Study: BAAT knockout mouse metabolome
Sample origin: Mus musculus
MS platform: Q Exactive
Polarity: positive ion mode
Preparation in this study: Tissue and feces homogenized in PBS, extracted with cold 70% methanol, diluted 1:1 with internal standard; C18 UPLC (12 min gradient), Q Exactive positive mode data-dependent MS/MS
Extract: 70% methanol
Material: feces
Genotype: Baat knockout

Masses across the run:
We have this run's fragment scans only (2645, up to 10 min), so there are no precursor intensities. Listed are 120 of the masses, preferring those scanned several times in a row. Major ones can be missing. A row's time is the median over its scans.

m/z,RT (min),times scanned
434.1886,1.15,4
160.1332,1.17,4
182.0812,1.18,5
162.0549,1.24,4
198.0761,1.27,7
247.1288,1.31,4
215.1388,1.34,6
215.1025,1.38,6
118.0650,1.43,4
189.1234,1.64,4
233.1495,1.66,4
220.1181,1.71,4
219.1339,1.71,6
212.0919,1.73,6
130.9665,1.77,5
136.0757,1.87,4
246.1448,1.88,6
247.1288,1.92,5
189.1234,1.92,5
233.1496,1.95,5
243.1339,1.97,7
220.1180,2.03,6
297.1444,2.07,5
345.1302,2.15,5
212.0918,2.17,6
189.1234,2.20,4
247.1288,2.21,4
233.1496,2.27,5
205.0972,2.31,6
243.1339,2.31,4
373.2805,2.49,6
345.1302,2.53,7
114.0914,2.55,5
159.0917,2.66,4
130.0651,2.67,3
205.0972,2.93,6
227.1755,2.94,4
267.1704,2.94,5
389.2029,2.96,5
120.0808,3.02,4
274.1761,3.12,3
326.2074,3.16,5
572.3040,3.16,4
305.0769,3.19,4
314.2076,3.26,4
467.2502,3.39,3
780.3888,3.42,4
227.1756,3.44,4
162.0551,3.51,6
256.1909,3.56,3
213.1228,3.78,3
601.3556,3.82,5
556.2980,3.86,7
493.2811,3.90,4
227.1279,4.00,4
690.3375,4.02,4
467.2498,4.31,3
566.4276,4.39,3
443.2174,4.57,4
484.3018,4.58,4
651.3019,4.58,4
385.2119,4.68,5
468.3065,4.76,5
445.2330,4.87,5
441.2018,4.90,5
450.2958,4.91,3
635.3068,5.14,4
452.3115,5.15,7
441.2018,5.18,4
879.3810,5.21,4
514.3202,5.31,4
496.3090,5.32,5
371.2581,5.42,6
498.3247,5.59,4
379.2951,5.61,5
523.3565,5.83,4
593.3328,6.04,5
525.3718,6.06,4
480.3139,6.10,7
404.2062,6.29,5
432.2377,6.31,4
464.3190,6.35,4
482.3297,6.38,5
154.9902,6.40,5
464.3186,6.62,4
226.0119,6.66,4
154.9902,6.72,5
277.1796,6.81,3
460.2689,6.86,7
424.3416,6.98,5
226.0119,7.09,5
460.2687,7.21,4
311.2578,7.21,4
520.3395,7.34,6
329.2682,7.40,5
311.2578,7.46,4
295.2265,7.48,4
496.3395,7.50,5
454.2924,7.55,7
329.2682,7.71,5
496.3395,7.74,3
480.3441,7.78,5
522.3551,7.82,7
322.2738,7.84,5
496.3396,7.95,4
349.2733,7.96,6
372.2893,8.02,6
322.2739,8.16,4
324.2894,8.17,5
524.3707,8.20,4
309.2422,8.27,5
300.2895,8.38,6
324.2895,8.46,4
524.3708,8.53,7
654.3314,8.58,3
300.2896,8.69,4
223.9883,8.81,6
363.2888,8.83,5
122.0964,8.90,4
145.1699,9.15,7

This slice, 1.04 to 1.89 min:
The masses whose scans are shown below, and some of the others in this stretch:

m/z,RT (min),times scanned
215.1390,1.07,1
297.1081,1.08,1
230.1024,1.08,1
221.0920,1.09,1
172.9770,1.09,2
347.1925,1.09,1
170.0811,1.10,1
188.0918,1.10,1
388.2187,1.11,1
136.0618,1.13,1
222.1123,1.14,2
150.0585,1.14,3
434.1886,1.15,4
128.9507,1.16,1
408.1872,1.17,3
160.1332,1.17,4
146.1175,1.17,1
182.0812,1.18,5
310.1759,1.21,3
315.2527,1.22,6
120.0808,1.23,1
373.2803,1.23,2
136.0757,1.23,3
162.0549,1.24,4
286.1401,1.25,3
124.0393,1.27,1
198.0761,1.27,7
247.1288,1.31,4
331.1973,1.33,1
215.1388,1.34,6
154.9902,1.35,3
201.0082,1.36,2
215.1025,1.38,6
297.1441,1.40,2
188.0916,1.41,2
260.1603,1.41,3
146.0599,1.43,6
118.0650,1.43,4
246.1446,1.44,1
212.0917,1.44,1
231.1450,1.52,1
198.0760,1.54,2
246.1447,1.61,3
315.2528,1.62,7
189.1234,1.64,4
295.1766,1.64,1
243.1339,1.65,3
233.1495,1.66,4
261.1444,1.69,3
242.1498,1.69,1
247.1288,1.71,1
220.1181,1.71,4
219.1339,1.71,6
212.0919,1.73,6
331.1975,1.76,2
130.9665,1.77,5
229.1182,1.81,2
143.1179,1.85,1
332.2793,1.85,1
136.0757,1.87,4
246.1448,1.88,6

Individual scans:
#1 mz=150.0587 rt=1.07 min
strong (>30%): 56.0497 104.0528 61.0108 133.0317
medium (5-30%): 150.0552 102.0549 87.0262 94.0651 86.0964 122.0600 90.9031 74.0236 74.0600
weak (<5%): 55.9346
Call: Putatively Methionine (C5H11NO2S, [M+H]+): CSCCC(N)C(=O)O.
Peak assignments: 56.0497 C3H6N+ (loss of C2H6O2S) | 61.0108 C2H5S+ (loss of C3H7NO2) | 74.0236 C2H4NO2+ (loss of C3H8S) | 74.0600 C3H8NO+ (loss of C2H4OS) | 87.0262 C4H7S+ (loss of CH5NO2) | 102.0549 C4H8NO2+ (loss of CH4S) | 104.0528 C4H10NS+ (loss of CH2O2) | 133.0317 C5H9O2S+ (loss of NH3)

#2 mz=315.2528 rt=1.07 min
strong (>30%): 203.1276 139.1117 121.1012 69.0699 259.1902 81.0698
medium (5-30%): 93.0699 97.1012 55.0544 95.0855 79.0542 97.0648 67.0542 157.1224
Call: Level 2: Dibutyl sebacate | C18H34O4 | [M+H]+ | CCCCOC(=O)CCCCCCCCC(=O)OCCCC.
Peak assignments: 55.0544 C4H7+ | 67.0542 C5H7+ | 69.0699 C5H9+ | 79.0542 C6H7+ | 81.0698 C6H9+ | 93.0699 C7H9+ | 95.0855 C7H11+ | 97.0648 C6H9O+ | 97.1012 C7H13+ | 121.1012 C9H13+ | 139.1117 C9H15O+ | 157.1224 C9H17O2+ from *CCCCC(=O)OCCCC | 203.1276 C10H19O4+ | 259.1902 C14H27O4+ from *OC(=O)CCCCCCCCC(=O)OCCCC

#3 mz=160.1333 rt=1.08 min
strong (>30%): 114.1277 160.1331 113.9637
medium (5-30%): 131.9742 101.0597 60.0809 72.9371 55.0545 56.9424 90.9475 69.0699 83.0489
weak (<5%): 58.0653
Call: Ion formula C8H18NO2+; adduct and structure open. Likely class: Carboxylic acids and derivatives.
Peak assignments: 55.0545 C4H7+ | 58.0653 C3H8N+ | 60.0809 C3H10N+ | 69.0699 C5H9+ (loss of C3H9NO2) | 83.0489 C5H7O+ | 101.0597 C5H9O2+ (loss of C3H9N) | 114.1277 C7H16N+ (loss of CH2O2) | 160.1331 C8H18NO2+ precursor

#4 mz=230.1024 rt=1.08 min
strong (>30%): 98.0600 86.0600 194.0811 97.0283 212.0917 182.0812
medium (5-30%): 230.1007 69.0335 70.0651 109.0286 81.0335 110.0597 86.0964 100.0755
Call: Ion formula C10H16NO5+; adduct and structure open.
Chance of each structure for C10H17NO6 [M+H-H2O]+: 1-[(2,3,4,5-tetrahydroxyoxan-2-yl)methyl]pyrrolidin-2-one, O=C1CCCN1CC1(O)OCC(O)C(O)C1O, p=21% | O=C1CCCN1CC1(O)OC(CO)C(O)C1O (in silico), p=8% | something else, p=71%
Peak assignments: 69.0335 C4H5O+ | 70.0651 C4H8N+ | 81.0335 C5H5O+ | 86.0600 C4H8NO+ | 86.0964 C5H12N+ | 97.0283 C5H5O2+ | 98.0600 C5H8NO+ | 100.0755 C5H10NO+ | 109.0286 C6H5O2+ | 110.0597 C6H8NO+ | 182.0812 C9H12NO3+ (loss of CH4O2) | 194.0811 C10H12NO3+ (loss of 2 H2O) | 212.0917 C10H14NO4+ (loss of H2O) | 230.1007 C10H16NO5+ precursor

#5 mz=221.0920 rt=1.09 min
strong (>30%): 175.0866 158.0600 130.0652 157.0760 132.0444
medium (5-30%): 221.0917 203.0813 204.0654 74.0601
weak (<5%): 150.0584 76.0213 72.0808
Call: C11H13N2O3+; most likely C11H12N2O3 as [M+H]+. No structure assigned.
Chance of each structure for C11H12N2O3 [M+H]+: Oxindolylalanine, NC(CC1C(=O)Nc2ccccc21)C(=O)O, p=58% | O=C(O)C1CC2c3ccccc3NOC2N1, p=4% | 2-(3-amino-2-oxo-3,4-dihydro-1H-quinolin-4-yl)acetic acid, NC1C(=O)Nc2ccccc2C1CC(=O)O, p=4% | O=C(O)C1CC2(O)c3ccccc3NC2N1, p=3% | something else, p=31%
Peak assignments: 74.0601 C3H8NO+ | 130.0652 C9H8N+ (loss of C2H5NO3) | 132.0444 C8H6NO+ (loss of C3H7NO2) | 157.0760 C10H9N2+ (loss of CH2O2 + H2O) | 158.0600 C10H8NO+ (loss of CH5NO2) | 175.0866 C10H11N2O+ (loss of CH2O2) | 203.0813 C11H11N2O2+ (loss of H2O) | 204.0654 C11H10NO3+ (loss of NH3) | 221.0917 C11H13N2O3+ precursor

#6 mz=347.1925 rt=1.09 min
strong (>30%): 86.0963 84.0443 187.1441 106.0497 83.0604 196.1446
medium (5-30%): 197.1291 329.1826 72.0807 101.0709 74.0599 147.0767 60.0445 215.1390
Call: C14H27N4O6+; most likely C14H26N4O6 as [M+H]+. No structure assigned.
Peak assignments: 60.0445 C2H6NO+ | 72.0807 C4H10N+ | 74.0599 C3H8NO+ | 83.0604 C4H7N2+ | 84.0443 C4H6NO+ | 86.0963 C5H12N+ | 101.0709 C4H9N2O+ | 106.0497 C3H8NO3+ | 147.0767 C5H11N2O3+ | 187.1441 C9H19N2O2+ | 196.1446 C10H18N3O+ | 197.1291 C10H17N2O2+ | 215.1390 C10H19N2O3+ | 329.1826 C14H25N4O5+ (loss of H2O)

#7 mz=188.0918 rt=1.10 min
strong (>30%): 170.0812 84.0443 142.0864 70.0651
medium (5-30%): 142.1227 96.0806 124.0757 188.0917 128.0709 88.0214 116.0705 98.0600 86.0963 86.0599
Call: C8H14NO4+; most likely C8H13NO4 as [M+H]+. No structure assigned.
Peak assignments: 70.0651 C4H8N+ | 84.0443 C4H6NO+ | 86.0599 C4H8NO+ | 86.0963 C5H12N+ | 96.0806 C6H10N+ (loss of C2H4O4) | 98.0600 C5H8NO+ (loss of C3H6O3) | 116.0705 C5H10NO2+ (loss of C3H4O2) | 124.0757 C7H10NO+ (loss of CH2O2 + H2O) | 128.0709 C6H10NO2+ (loss of C2H4O2) | 142.0864 C7H12NO2+ (loss of CH2O2) | 170.0812 C8H12NO3+ (loss of H2O) | 188.0917 C8H14NO4+ precursor

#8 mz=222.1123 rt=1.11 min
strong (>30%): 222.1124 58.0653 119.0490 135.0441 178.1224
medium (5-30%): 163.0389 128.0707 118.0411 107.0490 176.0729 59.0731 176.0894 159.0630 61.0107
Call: Ion formula C12H16NO3+; adduct and structure open.
Peak assignments: 58.0653 C3H8N+ | 107.0490 C7H7O+ | 118.0411 C8H6O+• | 119.0490 C8H7O+ | 128.0707 C6H10NO2+ (loss of C6H6O) | 135.0441 C8H7O2+ (loss of C4H9NO) | 163.0389 C9H7O3+ (loss of C3H9N) | 178.1224 C11H16NO+ (loss of CO2) | 222.1124 C12H16NO3+ precursor

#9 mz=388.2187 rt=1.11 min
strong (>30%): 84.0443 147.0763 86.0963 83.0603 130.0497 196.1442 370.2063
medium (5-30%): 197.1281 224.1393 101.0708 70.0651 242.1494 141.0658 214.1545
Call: C16H30N5O6+; most likely C16H29N5O6 as [M+H]+. No structure assigned.
Chance of each structure for C16H29N5O6 [M+H]+: Gln-Leu-Gln, CC(C)CC(NC(=O)C(N)CCC(N)=O)C(=O)NC(CCC(N)=O)C(=O)O, p=43% | Gln-Ile-Gln, CCC(C)C(NC(=O)C(N)CCC(N)=O)C(=O)NC(CCC(N)=O)C(=O)O, p=6% | something else, p=51%
Peak assignments: 70.0651 C4H8N+ | 83.0603 C4H7N2+ | 84.0443 C4H6NO+ | 86.0963 C5H12N+ | 101.0708 C4H9N2O+ | 130.0497 C5H8NO3+ | 141.0658 C6H9N2O2+ | 147.0763 C5H11N2O3+ | 196.1442 C10H18N3O+ | 197.1281 C10H17N2O2+ | 214.1545 C10H20N3O2+ | 224.1393 C11H18N3O2+ | 242.1494 C11H20N3O3+

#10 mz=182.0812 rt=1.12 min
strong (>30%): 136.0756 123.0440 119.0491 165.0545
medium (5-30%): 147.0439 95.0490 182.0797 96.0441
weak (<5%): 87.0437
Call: Putatively Tyrosine (C9H11NO3, [M+H]+): NC(Cc1ccc(O)cc1)C(=O)O.
Peak assignments: 95.0490 C6H7O+ (loss of C3H5NO2) | 119.0491 C8H7O+ (loss of CH5NO2) | 123.0440 C7H7O2+ (loss of C2H5NO) | 136.0756 C8H10NO+ (loss of CH2O2) | 147.0439 C9H7O2+ (loss of H2O + NH3) | 165.0545 C9H9O3+ (loss of NH3) | 182.0797 C9H12NO3+ precursor

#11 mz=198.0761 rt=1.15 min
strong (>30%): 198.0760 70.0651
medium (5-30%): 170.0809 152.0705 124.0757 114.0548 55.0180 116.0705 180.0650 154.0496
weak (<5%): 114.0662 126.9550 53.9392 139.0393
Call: Ion formula C9H12NO4+; adduct and structure open.
Peak assignments: 55.0180 C3H3O+ | 70.0651 C4H8N+ | 114.0548 C5H8NO2+ (loss of C4H4O2) | 116.0705 C5H10NO2+ (loss of C4H2O2) | 124.0757 C7H10NO+ (loss of C2H2O3) | 139.0393 C7H7O3+ (loss of C2H5NO) | 152.0705 C8H10NO2+ (loss of CH2O2) | 154.0496 C7H8NO3+ (loss of C2H4O) | 170.0809 C8H12NO3+ (loss of CO) | 180.0650 C9H10NO3+ (loss of H2O) | 198.0760 C9H12NO4+ precursor

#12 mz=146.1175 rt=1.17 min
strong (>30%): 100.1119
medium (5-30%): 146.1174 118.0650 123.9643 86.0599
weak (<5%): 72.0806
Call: Ion formula C7H16NO2+; adduct and structure open. Possibly formed in the source.
Peak assignments: 72.0806 C4H10N+ (loss of C3H6O2) | 86.0599 C4H8NO+ (loss of C3H8O) | 100.1119 C6H14N+ (loss of CH2O2) | 146.1174 C7H16NO2+ precursor

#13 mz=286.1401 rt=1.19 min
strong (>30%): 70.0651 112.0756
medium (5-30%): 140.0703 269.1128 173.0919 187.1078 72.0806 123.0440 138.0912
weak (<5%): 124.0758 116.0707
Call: Ion formula probably C12H20N3O5+. This ion alone may not settle the call.
Peak assignments: 70.0651 C4H8N+ | 72.0806 C4H10N+ | 112.0756 C6H10NO+ | 116.0707 C5H10NO2+ | 123.0440 C7H7O2+ | 124.0758 C7H10NO+ | 138.0912 C8H12NO+ | 140.0703 C7H10NO2+ | 173.0919 C7H13N2O3+ | 187.1078 C8H15N2O3+ (loss of C4H5NO2) | 269.1128 C12H17N2O5+ (loss of NH3)

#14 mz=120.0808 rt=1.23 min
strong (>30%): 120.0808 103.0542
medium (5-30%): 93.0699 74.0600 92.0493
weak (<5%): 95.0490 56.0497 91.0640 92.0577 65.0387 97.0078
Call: Ion formula C8H10N+; adduct and structure open.
Peak assignments: 56.0497 C3H6N+ (loss of C5H4) | 65.0387 C5H5+ (loss of C3H5N) | 92.0493 C6H6N+ (loss of C2H4) | 93.0699 C7H9+ (loss of HCN) | 103.0542 C8H7+ (loss of NH3) | 120.0808 C8H10N+ precursor

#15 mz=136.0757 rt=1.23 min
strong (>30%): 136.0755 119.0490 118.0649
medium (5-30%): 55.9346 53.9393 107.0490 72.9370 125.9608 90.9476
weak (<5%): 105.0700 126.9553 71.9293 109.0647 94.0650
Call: Ion formula C8H10NO+; adduct and structure open. Possibly formed in the source.
Peak assignments: 94.0650 C6H8N+ (loss of C2H2O) | 107.0490 C7H7O+ (loss of CH3N) | 109.0647 C7H9O+ (loss of HCN) | 118.0649 C8H8N+ (loss of H2O) | 119.0490 C8H7O+ (loss of NH3) | 136.0755 C8H10NO+ precursor

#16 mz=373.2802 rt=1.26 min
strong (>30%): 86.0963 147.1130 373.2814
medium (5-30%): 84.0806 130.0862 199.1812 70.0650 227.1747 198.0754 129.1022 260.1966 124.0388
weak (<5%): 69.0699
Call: [M+H]+ of isoleucylisoleucyllysine (C18H36N4O4); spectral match. CCC(C)C(N)C(=O)NC(C(=O)NC(CCCCN)C(=O)O)C(C)CC Stereochemistry is not determined.
Peak assignments: 70.0650 C4H8N+ | 84.0806 C5H10N+ | 86.0963 C5H12N+ | 129.1022 C6H13N2O+ | 130.0862 C6H12NO2+ | 147.1130 C6H15N2O2+ | 199.1812 C11H23N2O+ | 227.1747 C12H23N2O2+ | 260.1966 C12H26N3O3+ | 373.2814 C18H37N4O4+ precursor

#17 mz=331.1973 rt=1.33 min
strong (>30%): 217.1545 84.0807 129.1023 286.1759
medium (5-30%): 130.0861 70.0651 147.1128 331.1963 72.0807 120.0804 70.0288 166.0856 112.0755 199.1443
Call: C14H27N4O5+; most likely C14H26N4O5 as [M+H]+. No structure assigned.
Peak assignments: 70.0288 C3H4NO+ | 70.0651 C4H8N+ | 72.0807 C4H10N+ | 84.0807 C5H10N+ | 112.0755 C6H10NO+ | 120.0804 C8H10N+ | 129.1023 C6H13N2O+ | 130.0861 C6H12NO2+ | 147.1128 C6H15N2O2+ | 166.0856 C9H12NO2+ | 199.1443 C10H19N2O2+ | 217.1545 C10H21N2O3+ | 286.1759 C13H24N3O4+ (loss of CH3NO) | 331.1963 C14H27N4O5+ precursor

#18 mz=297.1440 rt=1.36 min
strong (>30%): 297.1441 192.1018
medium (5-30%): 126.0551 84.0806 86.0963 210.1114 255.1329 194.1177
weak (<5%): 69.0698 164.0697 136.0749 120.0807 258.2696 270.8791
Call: C14H21N2O5+; most likely C14H20N2O5 as [M+H]+. No structure assigned.
Chance of each structure for C14H20N2O5 [M+H]+: CC(=O)NC(CCCCn1cc(O)c(=O)cc1C)C(=O)O (in silico), p=7% | CC(=O)NC(CCCCn1ccc(=O)c(O)c1C)C(=O)O (in silico), p=5% | CC(=O)NC(CCCCNCC(=O)c1ccco1)C(=O)O (in silico), p=4% | something else, p=84%
Peak assignments: 69.0698 C5H9+ | 84.0806 C5H10N+ | 86.0963 C5H12N+ | 120.0807 C8H10N+ | 126.0551 C6H8NO2+ | 136.0749 C8H10NO+ | 164.0697 C9H10NO2+ | 192.1018 C11H14NO2+ | 194.1177 C11H16NO2+ | 210.1114 C11H16NO3+ (loss of C3H5NO2) | 255.1329 C12H19N2O4+ (loss of C2H2O) | 297.1441 C14H21N2O5+ precursor

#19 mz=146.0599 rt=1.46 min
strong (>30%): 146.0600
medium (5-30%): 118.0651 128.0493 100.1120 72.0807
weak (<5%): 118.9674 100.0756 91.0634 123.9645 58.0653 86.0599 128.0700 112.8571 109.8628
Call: Ion formula C9H8NO+; adduct and structure open.
Peak assignments: 118.0651 C8H8N+ (loss of CO) | 128.0493 C9H6N+ (loss of H2O) | 146.0600 C9H8NO+ precursor

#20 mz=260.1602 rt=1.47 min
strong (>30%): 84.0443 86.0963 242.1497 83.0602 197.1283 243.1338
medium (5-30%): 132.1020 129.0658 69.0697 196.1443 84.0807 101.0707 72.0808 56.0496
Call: C11H22N3O4+; most likely C11H21N3O4 as [M+H]+. No structure assigned.
Chance of each structure for C11H21N3O4 [M+H]+: Gln-Ile, CCC(C)C(NC(=O)C(N)CCC(N)=O)C(=O)O, p=10% | Gln-Leu, CC(C)CC(NC(=O)C(N)CCC(N)=O)C(=O)O, p=6% | something else, p=84%
Peak assignments: 56.0496 C3H6N+ | 69.0697 C5H9+ | 72.0808 C4H10N+ | 83.0602 C4H7N2+ | 84.0443 C4H6NO+ | 84.0807 C5H10N+ | 86.0963 C5H12N+ | 101.0707 C4H9N2O+ | 129.0658 C5H9N2O2+ | 132.1020 C6H14NO2+ | 196.1443 C10H18N3O+ (loss of CH2O2 + H2O) | 197.1283 C10H17N2O2+ (loss of CH5NO2) | 242.1497 C11H20N3O3+ (loss of H2O) | 243.1338 C11H19N2O4+ (loss of NH3)

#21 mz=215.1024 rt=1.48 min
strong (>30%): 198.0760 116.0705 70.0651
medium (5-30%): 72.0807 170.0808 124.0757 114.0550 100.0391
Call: C9H15N2O4+; most likely C9H14N2O4 as [M+H]+. No structure assigned.
Chance of each structure for C9H14N2O4 [M+H]+: NC(=O)CCC(=O)N1CCCC1C(=O)O (in silico), p=22% | something else, p=78%
Peak assignments: 70.0651 C4H8N+ | 72.0807 C4H10N+ | 100.0391 C4H6NO2+ | 114.0550 C5H8NO2+ | 116.0705 C5H10NO2+ (loss of C4H5NO2) | 124.0757 C7H10NO+ (loss of C2H5NO3) | 170.0808 C8H12NO3+ (loss of CH3NO) | 198.0760 C9H12NO4+ (loss of NH3)

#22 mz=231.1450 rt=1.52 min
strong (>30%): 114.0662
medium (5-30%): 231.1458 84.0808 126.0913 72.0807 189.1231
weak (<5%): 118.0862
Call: C9H19N4O3+; most likely C9H18N4O3 as [M+H]+. No structure assigned. Likely class: Carboxylic acids and derivatives.
Peak assignments: 72.0807 C4H10N+ | 84.0808 C5H10N+ | 114.0662 C4H8N3O+ | 118.0862 C5H12NO2+ | 126.0913 C7H12NO+ | 189.1231 C8H17N2O3+ (loss of CH2N2) | 231.1458 C9H19N4O3+ precursor

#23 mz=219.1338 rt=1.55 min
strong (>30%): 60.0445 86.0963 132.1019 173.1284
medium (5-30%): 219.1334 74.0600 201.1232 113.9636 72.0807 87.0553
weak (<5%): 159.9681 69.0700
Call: Level 2: Serylleucine | C9H18N2O4 | [M+H]+ | CC(C)CC(NC(=O)C(N)CO)C(=O)O The spectrum does not separate it from Ser-Ile (CCC(C)C(NC(=O)C(N)CO)C(=O)O).
Peak assignments: 60.0445 C2H6NO+ | 69.0700 C5H9+ | 72.0807 C4H10N+ | 74.0600 C3H8NO+ | 86.0963 C5H12N+ | 87.0553 C3H7N2O+ | 132.1019 C6H14NO2+ (loss of C3H5NO2) | 173.1284 C8H17N2O2+ (loss of CH2O2) | 201.1232 C9H17N2O3+ (loss of H2O) | 219.1334 C9H19N2O4+ precursor

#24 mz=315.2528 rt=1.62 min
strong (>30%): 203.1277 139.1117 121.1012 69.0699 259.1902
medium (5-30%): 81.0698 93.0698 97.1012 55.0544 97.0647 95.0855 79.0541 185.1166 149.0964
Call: [M+H]+ of Dibutyl sebacate (C18H34O4); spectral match. C(=O)(CCCCCCCCC(=O)OCCCC)OCCCC.
Peak assignments: 55.0544 C4H7+ | 69.0699 C5H9+ | 79.0541 C6H7+ | 81.0698 C6H9+ | 93.0698 C7H9+ | 95.0855 C7H11+ | 97.0647 C6H9O+ | 97.1012 C7H13+ | 121.1012 C9H13+ | 139.1117 C9H15O+ | 149.0964 C10H13O+ | 185.1166 C10H17O3+ | 203.1277 C10H19O4+ | 259.1902 C14H27O4+ from *OC(=O)CCCCCCCCC(=O)OCCCC

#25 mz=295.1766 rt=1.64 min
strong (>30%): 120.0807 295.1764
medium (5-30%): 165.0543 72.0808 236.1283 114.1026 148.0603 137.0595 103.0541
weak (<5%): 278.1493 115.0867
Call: Ion formula probably C14H23N4O3+.
Peak assignments: 72.0808 C4H10N+ | 103.0541 C8H7+ | 114.1026 C5H12N3+ | 115.0867 C5H11N2O+ | 120.0807 C8H10N+ | 137.0595 C8H9O2+ | 165.0543 C9H9O3+ | 236.1283 C13H18NO3+ (loss of CH5N3) | 278.1493 C14H20N3O3+ (loss of NH3) | 295.1764 C14H23N4O3+ precursor

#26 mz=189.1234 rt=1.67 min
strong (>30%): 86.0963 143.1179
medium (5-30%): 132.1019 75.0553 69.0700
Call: C8H17N2O3+; most likely C8H16N2O3 as [M+H]+. No structure assigned.
Chance of each structure for C8H16N2O3 [M+H]+: Gly-Ile, CCC(C)C(NC(=O)CN)C(=O)O, p=16% | Gly-Leu, CC(C)CC(NC(=O)CN)C(=O)O, p=12% | something else, p=72%
Peak assignments: 69.0700 C5H9+ | 75.0553 C2H7N2O+ | 86.0963 C5H12N+ | 132.1019 C6H14NO2+ (loss of C2H3NO) | 143.1179 C7H15N2O+ (loss of CH2O2)

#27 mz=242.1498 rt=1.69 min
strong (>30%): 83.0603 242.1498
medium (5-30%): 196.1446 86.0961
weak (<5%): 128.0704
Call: Ion formula C11H20N3O3+; adduct and structure open.
Peak assignments: 83.0603 C4H7N2+ | 86.0961 C5H12N+ | 128.0704 C6H10NO2+ | 196.1446 C10H18N3O+ (loss of CH2O2) | 242.1498 C11H20N3O3+ precursor

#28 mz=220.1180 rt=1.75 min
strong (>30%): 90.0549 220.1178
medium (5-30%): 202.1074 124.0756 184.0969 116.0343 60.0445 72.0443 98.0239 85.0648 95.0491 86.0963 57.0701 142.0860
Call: pantothenic acid, C9H17NO5, [M+H]+, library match (level 2). SMILES CC(C)(CO)C(O)C(=O)NCCC(=O)O.
Peak assignments: 57.0701 C4H9+ | 72.0443 C3H6NO+ | 85.0648 C5H9O+ | 86.0963 C5H12N+ | 90.0549 C3H8NO2+ | 95.0491 C6H7O+ | 98.0239 C4H4NO2+ | 116.0343 C4H6NO3+ from *C(=O)NCCC(=O)O | 124.0756 C7H10NO+ | 142.0860 C7H12NO2+ (loss of C2H6O3) | 184.0969 C9H14NO3+ (loss of 2 H2O) | 202.1074 C9H16NO4+ (loss of H2O) | 220.1178 C9H18NO5+ precursor

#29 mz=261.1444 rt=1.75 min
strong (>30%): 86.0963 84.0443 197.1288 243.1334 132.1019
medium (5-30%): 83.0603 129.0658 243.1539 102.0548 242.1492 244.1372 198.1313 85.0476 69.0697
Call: C11H21N2O5+; most likely C11H20N2O5 as [M+H]+. No structure assigned.
Chance of each structure for C11H20N2O5 [M+H]+: glutamylisoleucine, CCC(C)C(NC(=O)C(N)CCC(=O)O)C(=O)O, p=43% | Glu-Leu, CC(C)CC(NC(=O)C(N)CCC(=O)O)C(=O)O, p=3% | gamma-Glu-Ile, CCC(C)C(NC(=O)CCC(N)C(=O)O)C(=O)O, p=3% | something else, p=51%
Peak assignments: 69.0697 C5H9+ | 83.0603 C4H7N2+ | 84.0443 C4H6NO+ | 86.0963 C5H12N+ | 102.0548 C4H8NO2+ | 129.0658 C5H9N2O2+ | 132.1019 C6H14NO2+ | 197.1288 C10H17N2O2+ (loss of CH2O2 + H2O) | 243.1334 C11H19N2O4+ (loss of H2O)

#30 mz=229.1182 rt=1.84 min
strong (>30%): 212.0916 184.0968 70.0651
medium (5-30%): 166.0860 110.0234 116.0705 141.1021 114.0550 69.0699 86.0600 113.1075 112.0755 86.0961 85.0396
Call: Ion formula C10H17N2O4+; adduct and structure open.
Peak assignments: 69.0699 C5H9+ | 70.0651 C4H8N+ | 85.0396 C3H5N2O+ | 86.0600 C4H8NO+ | 86.0961 C5H12N+ | 110.0234 C5H4NO2+ | 112.0755 C6H10NO+ | 113.1075 C6H13N2+ | 114.0550 C5H8NO2+ | 116.0705 C5H10NO2+ | 141.1021 C7H13N2O+ (loss of C3H4O3) | 166.0860 C9H12NO2+ (loss of CH5NO2) | 184.0968 C9H14NO3+ (loss of CH3NO) | 212.0916 C10H14NO4+ (loss of NH3)

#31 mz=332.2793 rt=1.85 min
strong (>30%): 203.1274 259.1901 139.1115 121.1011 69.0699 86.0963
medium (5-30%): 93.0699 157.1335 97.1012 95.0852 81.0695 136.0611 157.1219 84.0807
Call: Ion formula C18H38NO4+; adduct and structure open.
Peak assignments: 69.0699 C5H9+ | 81.0695 C6H9+ | 93.0699 C7H9+ | 95.0852 C7H11+ | 97.1012 C7H13+ | 121.1011 C9H13+ | 139.1115 C9H15O+ | 157.1219 C9H17O2+ | 203.1274 C10H19O4+ | 259.1901 C14H27O4+ (loss of C4H11N)

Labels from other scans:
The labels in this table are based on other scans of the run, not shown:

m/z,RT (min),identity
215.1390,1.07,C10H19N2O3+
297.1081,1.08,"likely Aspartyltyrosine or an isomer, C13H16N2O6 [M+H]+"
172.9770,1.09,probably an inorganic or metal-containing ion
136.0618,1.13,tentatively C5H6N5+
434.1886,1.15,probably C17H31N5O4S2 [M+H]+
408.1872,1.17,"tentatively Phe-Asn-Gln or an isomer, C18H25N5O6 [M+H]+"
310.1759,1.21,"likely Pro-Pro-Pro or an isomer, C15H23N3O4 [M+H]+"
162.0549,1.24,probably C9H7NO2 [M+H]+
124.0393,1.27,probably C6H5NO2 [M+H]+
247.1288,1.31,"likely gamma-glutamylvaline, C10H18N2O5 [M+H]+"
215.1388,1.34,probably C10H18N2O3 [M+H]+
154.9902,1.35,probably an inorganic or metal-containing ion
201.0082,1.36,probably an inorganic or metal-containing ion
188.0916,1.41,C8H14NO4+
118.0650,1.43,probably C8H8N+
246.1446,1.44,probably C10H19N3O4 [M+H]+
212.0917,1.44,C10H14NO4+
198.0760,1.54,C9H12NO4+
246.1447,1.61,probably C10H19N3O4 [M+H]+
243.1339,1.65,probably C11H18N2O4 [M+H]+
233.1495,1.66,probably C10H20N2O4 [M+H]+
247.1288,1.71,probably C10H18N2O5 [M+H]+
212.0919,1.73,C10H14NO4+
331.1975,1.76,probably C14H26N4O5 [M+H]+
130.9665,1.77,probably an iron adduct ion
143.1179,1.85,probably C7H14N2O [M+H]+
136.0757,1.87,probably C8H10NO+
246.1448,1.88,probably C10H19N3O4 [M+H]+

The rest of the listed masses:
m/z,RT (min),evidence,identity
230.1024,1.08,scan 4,C10H16NO5+
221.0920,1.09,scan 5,probably C11H12N2O3 [M+H]+
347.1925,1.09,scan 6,probably C14H26N4O6 [M+H]+
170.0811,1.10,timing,probably [M+H-H2O]+ of the molecule that gives 188.0918 (C8H13NO4)
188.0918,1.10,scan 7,probably C8H13NO4 [M+H]+
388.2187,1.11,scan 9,probably C16H29N5O6 [M+H]+
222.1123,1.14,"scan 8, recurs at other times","C12H16NO3+ (perhaps background, or a peak's tail)"
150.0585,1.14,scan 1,"putatively Methionine, C5H11NO2S [M+H]+"
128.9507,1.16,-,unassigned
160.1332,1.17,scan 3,C8H18NO2+
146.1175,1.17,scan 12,C7H16NO2+
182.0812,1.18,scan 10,"putatively Tyrosine, C9H11NO3 [M+H]+"
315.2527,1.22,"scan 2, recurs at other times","putatively Dibutyl sebacate, C18H34O4 [M+H]+, usually a lab contaminant (perhaps background, or a peak's tail)"
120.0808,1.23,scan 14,C8H10N+
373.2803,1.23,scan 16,"putatively isoleucylisoleucyllysine or an isomer, C18H36N4O4 [M+H]+"
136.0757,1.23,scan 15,C8H10NO+
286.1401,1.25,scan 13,tentatively C12H20N3O5+
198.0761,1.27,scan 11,C9H12NO4+
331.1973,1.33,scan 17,probably C14H26N4O5 [M+H]+
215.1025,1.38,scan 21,probably C9H14N2O4 [M+H]+
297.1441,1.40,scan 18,probably C14H20N2O5 [M+H]+
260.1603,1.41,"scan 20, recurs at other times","probably C11H21N3O4 [M+H]+ (perhaps background, or a peak's tail)"
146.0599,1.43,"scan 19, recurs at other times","C9H8NO+ (perhaps background, or a peak's tail)"
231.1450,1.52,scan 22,probably C9H18N4O3 [M+H]+
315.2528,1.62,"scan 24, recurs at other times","putatively Dibutyl sebacate, C18H34O4 [M+H]+, usually a lab contaminant (perhaps background, or a peak's tail)"
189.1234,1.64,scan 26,probably C8H16N2O3 [M+H]+
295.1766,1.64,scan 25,tentatively C14H23N4O3+
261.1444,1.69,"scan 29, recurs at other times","probably C11H20N2O5 [M+H]+ (perhaps background, or a peak's tail)"
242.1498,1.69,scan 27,C11H20N3O3+
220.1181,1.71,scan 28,"putatively pantothenic acid, C9H17NO5 [M+H]+"
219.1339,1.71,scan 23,"putatively Serylleucine or an isomer, C9H18N2O4 [M+H]+"
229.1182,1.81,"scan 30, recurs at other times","C10H17N2O4+ (perhaps background, or a peak's tail)"
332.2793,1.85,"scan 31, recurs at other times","C18H38NO4+ (perhaps background, or a peak's tail)"

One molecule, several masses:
- At 1.10 min, 2 masses probably come from one molecule, C8H13NO4: 188.0918 [M+H]+ and 170.0811 [M+H-H2O]+.